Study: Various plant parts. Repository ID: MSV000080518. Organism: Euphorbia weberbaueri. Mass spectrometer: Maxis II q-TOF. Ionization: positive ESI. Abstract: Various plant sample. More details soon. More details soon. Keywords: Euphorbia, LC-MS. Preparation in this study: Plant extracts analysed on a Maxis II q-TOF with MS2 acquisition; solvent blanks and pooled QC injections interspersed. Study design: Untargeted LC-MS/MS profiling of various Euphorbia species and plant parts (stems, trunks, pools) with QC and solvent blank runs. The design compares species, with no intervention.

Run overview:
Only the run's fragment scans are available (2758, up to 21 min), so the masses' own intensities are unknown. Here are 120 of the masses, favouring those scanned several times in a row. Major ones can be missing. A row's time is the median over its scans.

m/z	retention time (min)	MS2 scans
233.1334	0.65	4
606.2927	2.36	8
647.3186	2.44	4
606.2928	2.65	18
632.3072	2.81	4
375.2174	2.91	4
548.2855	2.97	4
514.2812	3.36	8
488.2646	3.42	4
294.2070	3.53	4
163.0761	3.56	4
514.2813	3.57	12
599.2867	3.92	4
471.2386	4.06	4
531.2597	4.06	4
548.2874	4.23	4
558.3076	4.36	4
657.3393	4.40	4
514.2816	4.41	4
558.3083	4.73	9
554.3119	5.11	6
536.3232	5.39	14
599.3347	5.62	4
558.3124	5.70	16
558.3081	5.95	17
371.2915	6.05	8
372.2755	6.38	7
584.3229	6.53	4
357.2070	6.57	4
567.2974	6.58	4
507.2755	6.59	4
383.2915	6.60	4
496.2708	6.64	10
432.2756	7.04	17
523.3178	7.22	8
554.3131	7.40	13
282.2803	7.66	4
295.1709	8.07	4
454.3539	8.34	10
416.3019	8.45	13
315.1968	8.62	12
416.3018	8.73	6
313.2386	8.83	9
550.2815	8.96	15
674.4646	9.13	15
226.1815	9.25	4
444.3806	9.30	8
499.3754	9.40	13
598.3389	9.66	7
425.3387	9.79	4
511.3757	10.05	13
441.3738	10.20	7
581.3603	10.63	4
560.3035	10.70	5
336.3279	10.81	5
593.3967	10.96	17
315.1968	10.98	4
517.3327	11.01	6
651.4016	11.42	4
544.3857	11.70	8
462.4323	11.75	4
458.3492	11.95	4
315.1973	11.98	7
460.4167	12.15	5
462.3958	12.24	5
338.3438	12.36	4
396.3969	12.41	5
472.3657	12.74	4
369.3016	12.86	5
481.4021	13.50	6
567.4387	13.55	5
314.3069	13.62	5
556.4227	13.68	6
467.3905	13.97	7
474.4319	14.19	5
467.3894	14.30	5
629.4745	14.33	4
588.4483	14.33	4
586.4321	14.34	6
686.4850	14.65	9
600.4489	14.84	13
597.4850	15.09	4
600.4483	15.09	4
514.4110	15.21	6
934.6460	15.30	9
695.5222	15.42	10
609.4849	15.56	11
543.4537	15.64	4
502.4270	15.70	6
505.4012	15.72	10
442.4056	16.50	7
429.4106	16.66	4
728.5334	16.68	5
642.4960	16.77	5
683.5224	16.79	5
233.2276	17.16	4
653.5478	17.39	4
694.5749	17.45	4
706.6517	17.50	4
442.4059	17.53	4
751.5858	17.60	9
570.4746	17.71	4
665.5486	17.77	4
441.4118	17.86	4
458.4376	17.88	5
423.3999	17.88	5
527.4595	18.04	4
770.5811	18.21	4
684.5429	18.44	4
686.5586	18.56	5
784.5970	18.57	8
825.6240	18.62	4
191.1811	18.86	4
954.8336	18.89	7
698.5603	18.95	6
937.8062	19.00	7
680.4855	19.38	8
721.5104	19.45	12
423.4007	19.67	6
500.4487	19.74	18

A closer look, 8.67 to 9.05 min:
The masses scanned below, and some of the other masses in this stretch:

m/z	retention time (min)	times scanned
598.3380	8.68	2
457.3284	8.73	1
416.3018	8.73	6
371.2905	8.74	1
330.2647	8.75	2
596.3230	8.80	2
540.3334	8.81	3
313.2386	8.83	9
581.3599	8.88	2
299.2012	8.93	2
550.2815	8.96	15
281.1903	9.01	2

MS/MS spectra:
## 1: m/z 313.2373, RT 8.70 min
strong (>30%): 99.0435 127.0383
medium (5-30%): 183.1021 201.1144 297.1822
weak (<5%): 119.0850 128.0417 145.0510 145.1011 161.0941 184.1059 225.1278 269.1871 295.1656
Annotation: Likely formula C18H32O4 ([M+H]+, ion C18H33O4+). Estimated probability 0.93.
Annotated peaks:
183.1021: C10H15O3+
127.0383: C6H7O3+
99.0435: C5H7O2+

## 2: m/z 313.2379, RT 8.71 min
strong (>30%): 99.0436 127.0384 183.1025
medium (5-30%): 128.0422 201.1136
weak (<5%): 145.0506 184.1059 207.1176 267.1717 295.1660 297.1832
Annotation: Likely formula C18H32O4 ([M+H]+, ion C18H33O4+). Estimated probability 0.96.
Annotated peaks:
201.1136: C10H17O4+
183.1025: C10H15O3+
127.0384: C6H7O3+
99.0436: C5H7O2+

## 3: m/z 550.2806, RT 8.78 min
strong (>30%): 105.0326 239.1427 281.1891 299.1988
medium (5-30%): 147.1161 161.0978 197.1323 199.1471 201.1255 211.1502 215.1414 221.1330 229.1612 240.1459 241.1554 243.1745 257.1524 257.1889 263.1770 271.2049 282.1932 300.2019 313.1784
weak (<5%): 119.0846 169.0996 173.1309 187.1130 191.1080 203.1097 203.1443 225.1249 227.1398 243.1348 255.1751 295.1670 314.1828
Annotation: Likely formula C32H36O7 ([M+NH4]+, ion C32H40NO7+). Estimated probability 0.79.
Annotated peaks:
313.1784: C20H25O3+
299.1988: C20H27O2+
295.1670: C20H23O2+
281.1891: C20H25O+
271.2049: C19H27O+
263.1770: C20H23+
257.1889: C18H25O+
257.1524: C17H21O2+
255.1751: C18H23O+
243.1745: C17H23O+
243.1348: C16H19O2+
241.1554: C17H21O+
239.1427: C17H19O+
225.1249: C16H17O+
221.1330: C17H17+
215.1414: C15H19O+
211.1502: C16H19+
201.1255: C14H17O+
199.1471: C15H19+
197.1323: C15H17+
191.1080: C12H15O2+
169.0996: C13H13+
147.1161: C11H15+
119.0846: C9H11+
105.0326: C7H5O+

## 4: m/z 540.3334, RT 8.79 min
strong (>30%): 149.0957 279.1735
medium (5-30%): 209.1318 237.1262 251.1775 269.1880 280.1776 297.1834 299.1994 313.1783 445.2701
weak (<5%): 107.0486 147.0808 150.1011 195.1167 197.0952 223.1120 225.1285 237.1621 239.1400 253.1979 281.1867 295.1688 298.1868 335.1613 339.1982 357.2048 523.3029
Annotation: Likely formula C32H42O6 ([M+NH4]+, ion C32H46NO6+). Estimated probability 0.97. Class: Prenol lipids.
Annotated peaks:
445.2701: C30H37O3+
313.1783: C20H25O3+
299.1994: C20H27O2+
297.1834: C20H25O2+
281.1867: C20H25O+
279.1735: C20H23O+
269.1880: C19H25O+
251.1775: C19H23+
237.1262: C17H17O+
223.1120: C16H15O+
209.1318: C16H17+
197.0952: C14H13O+
195.1167: C15H15+
149.0957: C10H13O+
107.0486: C7H7O+

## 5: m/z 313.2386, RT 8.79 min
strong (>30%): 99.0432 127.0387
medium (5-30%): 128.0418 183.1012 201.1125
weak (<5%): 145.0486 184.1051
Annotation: Likely formula C18H32O4 ([M+H]+, ion C18H33O4+). Estimated probability 0.96.
Annotated peaks:
201.1125: C10H17O4+
183.1012: C10H15O3+
127.0387: C6H7O3+
99.0432: C5H7O2+

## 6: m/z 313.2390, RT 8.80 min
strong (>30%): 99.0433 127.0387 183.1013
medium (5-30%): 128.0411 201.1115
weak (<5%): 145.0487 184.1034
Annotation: Likely formula C18H32O4 ([M+H]+, ion C18H33O4+). Estimated probability 0.96.
Annotated peaks:
201.1115: C10H17O4+
183.1013: C10H15O3+
127.0387: C6H7O3+
99.0433: C5H7O2+

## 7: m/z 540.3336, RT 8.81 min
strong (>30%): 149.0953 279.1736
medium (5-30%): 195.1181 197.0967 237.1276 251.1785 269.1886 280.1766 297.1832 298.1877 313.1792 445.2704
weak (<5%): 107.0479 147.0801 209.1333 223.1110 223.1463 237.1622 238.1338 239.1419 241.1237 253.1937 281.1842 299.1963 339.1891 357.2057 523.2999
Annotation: Likely formula C32H42O6 ([M+NH4]+, ion C32H46NO6+). Estimated probability 0.98. Class: Prenol lipids.
Annotated peaks:
445.2704: C30H37O3+
313.1792: C20H25O3+
297.1832: C20H25O2+
279.1736: C20H23O+
269.1886: C19H25O+
251.1785: C19H23+
237.1276: C17H17O+
209.1333: C16H17+
197.0967: C14H13O+
195.1181: C15H15+
149.0953: C10H13O+
107.0479: C7H7O+

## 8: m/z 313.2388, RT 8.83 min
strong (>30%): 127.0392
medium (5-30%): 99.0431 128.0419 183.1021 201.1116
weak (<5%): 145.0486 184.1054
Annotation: Likely formula C18H32O4 ([M+H]+, ion C18H33O4+). Estimated probability 0.96.
Annotated peaks:
201.1116: C10H17O4+
183.1021: C10H15O3+
127.0392: C6H7O3+
99.0431: C5H7O2+

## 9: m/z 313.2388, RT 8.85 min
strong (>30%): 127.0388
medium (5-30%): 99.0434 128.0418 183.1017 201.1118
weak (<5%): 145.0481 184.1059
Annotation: Likely formula C18H32O4 ([M+H]+, ion C18H33O4+). Estimated probability 0.96.
Annotated peaks:
201.1118: C10H17O4+
183.1017: C10H15O3+
127.0388: C6H7O3+
99.0434: C5H7O2+

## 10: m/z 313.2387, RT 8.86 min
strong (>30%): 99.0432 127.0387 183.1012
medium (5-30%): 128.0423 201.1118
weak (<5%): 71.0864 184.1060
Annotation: Likely formula C18H32O4 ([M+H]+, ion C18H33O4+). Estimated probability 0.96.
Annotated peaks:
201.1118: C10H17O4+
183.1012: C10H15O3+
127.0387: C6H7O3+
99.0432: C5H7O2+

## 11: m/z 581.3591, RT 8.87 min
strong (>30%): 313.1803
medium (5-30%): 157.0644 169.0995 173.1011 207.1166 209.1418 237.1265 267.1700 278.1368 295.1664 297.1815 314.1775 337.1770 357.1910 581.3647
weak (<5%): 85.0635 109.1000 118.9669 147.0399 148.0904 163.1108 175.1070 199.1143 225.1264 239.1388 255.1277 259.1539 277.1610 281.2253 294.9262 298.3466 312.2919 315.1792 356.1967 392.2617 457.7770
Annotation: The ion is C34H49N2O6+. This ion alone may not settle the call. Estimated probability 0.97.
Annotated peaks:
313.1803: C20H25O3+
281.2253: C21H29+
278.1368: C15H20NO4+
267.1700: C14H23N2O3+
237.1265: C17H17O+
207.1166: C16H15+
175.1070: C7H15N2O3+
169.0995: C13H13+
157.0644: C11H9O+
109.1000: C8H13+
85.0635: C5H9O+

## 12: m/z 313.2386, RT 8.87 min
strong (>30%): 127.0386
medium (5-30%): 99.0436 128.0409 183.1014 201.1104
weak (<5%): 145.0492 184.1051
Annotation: Likely formula C18H32O4 ([M+H]+, ion C18H33O4+). Estimated probability 0.96.
Annotated peaks:
201.1104: C10H17O4+
183.1014: C10H15O3+
127.0386: C6H7O3+
99.0436: C5H7O2+

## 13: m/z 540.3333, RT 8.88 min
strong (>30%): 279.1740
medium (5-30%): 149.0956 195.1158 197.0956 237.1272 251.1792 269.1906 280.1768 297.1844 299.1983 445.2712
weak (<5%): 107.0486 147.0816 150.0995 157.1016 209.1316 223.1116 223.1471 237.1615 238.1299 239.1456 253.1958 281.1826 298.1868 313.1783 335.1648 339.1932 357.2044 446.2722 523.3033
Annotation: Likely formula C32H42O6 ([M+NH4]+, ion C32H46NO6+). Estimated probability 0.98. Class: Prenol lipids.
Annotated peaks:
445.2712: C30H37O3+
299.1983: C20H27O2+
297.1844: C20H25O2+
279.1740: C20H23O+
269.1906: C19H25O+
251.1792: C19H23+
237.1272: C17H17O+
223.1116: C16H15O+
209.1316: C16H17+
197.0956: C14H13O+
195.1158: C15H15+
149.0956: C10H13O+
107.0486: C7H7O+

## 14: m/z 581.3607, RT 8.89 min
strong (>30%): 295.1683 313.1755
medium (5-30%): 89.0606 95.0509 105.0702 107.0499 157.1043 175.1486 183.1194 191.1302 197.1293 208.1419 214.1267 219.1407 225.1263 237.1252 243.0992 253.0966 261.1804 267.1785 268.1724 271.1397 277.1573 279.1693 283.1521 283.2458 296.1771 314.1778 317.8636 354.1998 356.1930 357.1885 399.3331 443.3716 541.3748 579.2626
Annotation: The ion is C34H49N2O6+. This ion alone may not settle the call. Estimated probability 0.95.
Annotated peaks:
443.3716: C33H47+
295.1683: C20H23O2+
283.1521: C15H23O5+
279.1693: C15H23N2O3+
268.1724: C11H26NO6+
267.1785: C12H27O6+
261.1804: C12H25N2O4+
253.0966: C15H13N2O2+
225.1263: C16H17O+
197.1293: C10H17N2O2+
175.1486: C13H19+
107.0499: C7H7O+
105.0702: C8H9+

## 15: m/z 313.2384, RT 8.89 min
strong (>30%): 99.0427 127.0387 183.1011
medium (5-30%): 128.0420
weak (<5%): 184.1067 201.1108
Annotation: Likely formula C18H32O4 ([M+H]+, ion C18H33O4+). Estimated probability 0.96.
Annotated peaks:
201.1108: C10H17O4+
183.1011: C10H15O3+
127.0387: C6H7O3+
99.0427: C5H7O2+

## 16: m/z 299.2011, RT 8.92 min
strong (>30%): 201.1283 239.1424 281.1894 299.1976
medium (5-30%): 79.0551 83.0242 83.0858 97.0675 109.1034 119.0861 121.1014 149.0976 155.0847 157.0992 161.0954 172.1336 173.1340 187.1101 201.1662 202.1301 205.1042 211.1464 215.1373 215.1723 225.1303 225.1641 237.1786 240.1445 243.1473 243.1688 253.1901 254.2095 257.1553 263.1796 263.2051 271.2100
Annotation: The ion is C20H27O2+. Estimated probability 0.94.
Annotated peaks:
299.1976: precursor
281.1894: C20H25O+ (loss of H2O)
263.1796: C20H23+ (loss of 2 H2O)
257.1553: C17H21O2+ (loss of C3H6)
239.1424: C17H19O+ (loss of C3H8O)
225.1641: C17H21+ (loss of C3H6O2)
211.1464: C16H19+ (loss of C4H8O2)
201.1283: C14H17O+ (loss of C6H10O)
187.1101: C13H15O+
173.1340: C13H17+
161.0954: C11H13O+
157.0992: C12H13+
155.0847: C12H11+
149.0976: C10H13O+
121.1014: C9H13+
119.0861: C9H11+
83.0858: C6H11+
79.0551: C6H7+

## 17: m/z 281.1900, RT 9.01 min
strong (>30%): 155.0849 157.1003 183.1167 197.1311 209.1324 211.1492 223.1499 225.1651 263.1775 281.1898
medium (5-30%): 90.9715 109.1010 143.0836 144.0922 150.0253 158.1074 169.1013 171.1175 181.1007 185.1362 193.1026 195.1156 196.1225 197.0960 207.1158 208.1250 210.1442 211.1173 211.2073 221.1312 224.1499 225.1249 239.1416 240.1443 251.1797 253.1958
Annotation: The ion is C20H25O+. Estimated probability 0.99.
Annotated peaks:
281.1898: precursor
263.1775: C20H23+ (loss of H2O)
253.1958: C19H25+ (loss of CO)
251.1797: C19H23+ (loss of CH2O)
239.1416: C17H19O+ (loss of C3H6)
225.1651: C17H21+ (loss of C3H4O)
225.1249: C16H17O+ (loss of C4H8)
223.1499: C17H19+ (loss of C3H6O)
221.1312: C17H17+ (loss of C3H8O)
211.1492: C16H19+ (loss of C4H6O)
209.1324: C16H17+ (loss of C4H8O)
207.1158: C16H15+ (loss of C4H10O)
197.1311: C15H17+ (loss of C5H8O)
197.0960: C14H13O+ (loss of C6H12)
195.1156: C15H15+ (loss of C5H10O)
193.1026: C15H13+ (loss of C5H12O)
183.1167: C14H15+ (loss of C6H10O)
181.1007: C14H13+
171.1175: C13H15+
169.1013: C13H13+
157.1003: C12H13+
155.0849: C12H11+
143.0836: C11H11+
109.1010: C8H13+

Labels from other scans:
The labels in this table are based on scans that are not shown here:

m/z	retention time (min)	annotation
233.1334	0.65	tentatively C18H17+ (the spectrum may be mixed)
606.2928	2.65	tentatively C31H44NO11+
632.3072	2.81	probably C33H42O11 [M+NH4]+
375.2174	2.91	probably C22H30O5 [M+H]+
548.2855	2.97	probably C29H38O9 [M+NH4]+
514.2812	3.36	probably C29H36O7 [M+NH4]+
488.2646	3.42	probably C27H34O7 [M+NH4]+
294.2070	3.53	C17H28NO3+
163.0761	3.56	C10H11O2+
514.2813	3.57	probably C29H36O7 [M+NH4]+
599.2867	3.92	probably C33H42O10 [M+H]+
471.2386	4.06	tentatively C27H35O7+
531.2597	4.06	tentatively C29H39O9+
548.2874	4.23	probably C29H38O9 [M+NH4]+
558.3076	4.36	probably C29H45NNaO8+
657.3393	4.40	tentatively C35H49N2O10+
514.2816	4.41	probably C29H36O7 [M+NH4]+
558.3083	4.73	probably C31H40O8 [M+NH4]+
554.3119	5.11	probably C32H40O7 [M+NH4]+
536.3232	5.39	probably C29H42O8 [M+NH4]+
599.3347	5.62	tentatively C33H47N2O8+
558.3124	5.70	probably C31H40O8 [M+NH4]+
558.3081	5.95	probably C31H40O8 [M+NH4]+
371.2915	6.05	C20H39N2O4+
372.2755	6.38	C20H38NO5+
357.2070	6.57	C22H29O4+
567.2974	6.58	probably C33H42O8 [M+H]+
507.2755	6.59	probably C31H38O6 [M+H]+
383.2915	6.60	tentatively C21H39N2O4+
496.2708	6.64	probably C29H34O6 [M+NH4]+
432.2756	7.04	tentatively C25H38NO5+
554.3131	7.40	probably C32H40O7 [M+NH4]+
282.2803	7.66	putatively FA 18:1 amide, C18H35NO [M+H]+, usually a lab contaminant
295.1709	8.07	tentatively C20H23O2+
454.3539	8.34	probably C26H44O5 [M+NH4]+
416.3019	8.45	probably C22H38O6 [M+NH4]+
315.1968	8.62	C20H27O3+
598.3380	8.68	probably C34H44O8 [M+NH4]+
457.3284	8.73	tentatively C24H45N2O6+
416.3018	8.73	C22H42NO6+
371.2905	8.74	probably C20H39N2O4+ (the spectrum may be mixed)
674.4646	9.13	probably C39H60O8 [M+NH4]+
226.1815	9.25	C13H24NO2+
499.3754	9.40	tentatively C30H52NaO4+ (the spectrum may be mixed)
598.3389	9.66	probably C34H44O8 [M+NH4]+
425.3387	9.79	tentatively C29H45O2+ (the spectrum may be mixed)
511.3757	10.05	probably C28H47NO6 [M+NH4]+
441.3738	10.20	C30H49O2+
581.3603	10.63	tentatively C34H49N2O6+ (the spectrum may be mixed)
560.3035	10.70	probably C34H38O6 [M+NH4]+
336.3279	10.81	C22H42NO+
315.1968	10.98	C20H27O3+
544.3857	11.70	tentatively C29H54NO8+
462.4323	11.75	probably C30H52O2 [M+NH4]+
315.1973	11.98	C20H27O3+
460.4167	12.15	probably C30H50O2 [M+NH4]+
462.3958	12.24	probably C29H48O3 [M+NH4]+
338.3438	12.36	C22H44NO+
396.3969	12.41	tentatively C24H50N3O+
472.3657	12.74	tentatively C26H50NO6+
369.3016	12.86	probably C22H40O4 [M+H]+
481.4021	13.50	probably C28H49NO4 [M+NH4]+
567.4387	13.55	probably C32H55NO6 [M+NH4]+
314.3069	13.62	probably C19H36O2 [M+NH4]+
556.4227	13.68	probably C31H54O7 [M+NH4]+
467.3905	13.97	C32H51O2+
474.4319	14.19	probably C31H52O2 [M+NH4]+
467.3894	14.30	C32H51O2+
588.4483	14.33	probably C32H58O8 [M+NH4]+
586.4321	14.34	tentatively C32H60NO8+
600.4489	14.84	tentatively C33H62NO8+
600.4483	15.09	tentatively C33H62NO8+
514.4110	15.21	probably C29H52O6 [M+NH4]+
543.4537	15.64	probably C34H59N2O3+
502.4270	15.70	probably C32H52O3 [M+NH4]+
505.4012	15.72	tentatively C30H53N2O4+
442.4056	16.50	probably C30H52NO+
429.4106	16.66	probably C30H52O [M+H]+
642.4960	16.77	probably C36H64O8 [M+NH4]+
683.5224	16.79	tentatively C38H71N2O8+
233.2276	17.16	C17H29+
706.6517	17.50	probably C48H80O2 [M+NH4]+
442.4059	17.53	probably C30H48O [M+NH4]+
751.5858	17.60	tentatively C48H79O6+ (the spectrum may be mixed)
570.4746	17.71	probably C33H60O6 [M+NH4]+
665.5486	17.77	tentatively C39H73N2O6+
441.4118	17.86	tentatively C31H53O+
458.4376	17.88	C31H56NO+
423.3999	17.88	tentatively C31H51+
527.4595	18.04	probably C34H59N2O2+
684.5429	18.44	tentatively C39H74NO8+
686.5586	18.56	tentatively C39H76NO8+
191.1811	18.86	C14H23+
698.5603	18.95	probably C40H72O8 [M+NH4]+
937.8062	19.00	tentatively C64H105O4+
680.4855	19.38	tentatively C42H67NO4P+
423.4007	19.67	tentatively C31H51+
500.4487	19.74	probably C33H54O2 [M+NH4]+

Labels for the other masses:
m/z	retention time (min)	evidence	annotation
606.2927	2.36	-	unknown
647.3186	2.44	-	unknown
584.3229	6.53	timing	probably [M+NH4]+ of the molecule that gives 567.2974 (C33H42O8)
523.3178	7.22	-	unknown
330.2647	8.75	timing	probably [M+NH4]+ of the molecule that gives 313.2386 (C18H32O4)
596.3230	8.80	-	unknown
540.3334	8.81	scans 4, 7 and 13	probably C32H42O6 [M+NH4]+
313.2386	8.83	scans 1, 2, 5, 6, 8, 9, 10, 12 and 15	probably C18H32O4 [M+H]+
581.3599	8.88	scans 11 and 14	probably C34H49N2O6+
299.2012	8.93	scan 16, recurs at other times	C20H27O2+ (perhaps background, or a peak's tail)
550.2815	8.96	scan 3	probably C32H36O7 [M+NH4]+
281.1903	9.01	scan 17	C20H25O+
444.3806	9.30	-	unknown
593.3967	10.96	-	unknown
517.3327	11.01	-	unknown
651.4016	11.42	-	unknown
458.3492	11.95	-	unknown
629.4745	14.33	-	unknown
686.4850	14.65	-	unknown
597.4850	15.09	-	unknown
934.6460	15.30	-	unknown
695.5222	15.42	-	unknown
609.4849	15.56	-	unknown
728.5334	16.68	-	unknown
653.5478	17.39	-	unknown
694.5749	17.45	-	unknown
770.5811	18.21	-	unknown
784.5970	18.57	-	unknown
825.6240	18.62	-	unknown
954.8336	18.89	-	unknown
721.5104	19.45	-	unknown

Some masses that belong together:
- At 6.58 min, 2 masses probably come from one molecule, C33H42O8: 567.2974 [M+H]+ and 584.3229 [M+NH4]+.
- At 8.83 min, 2 masses probably come from one molecule, C18H32O4: 313.2386 [M+H]+ and 330.2647 [M+NH4]+.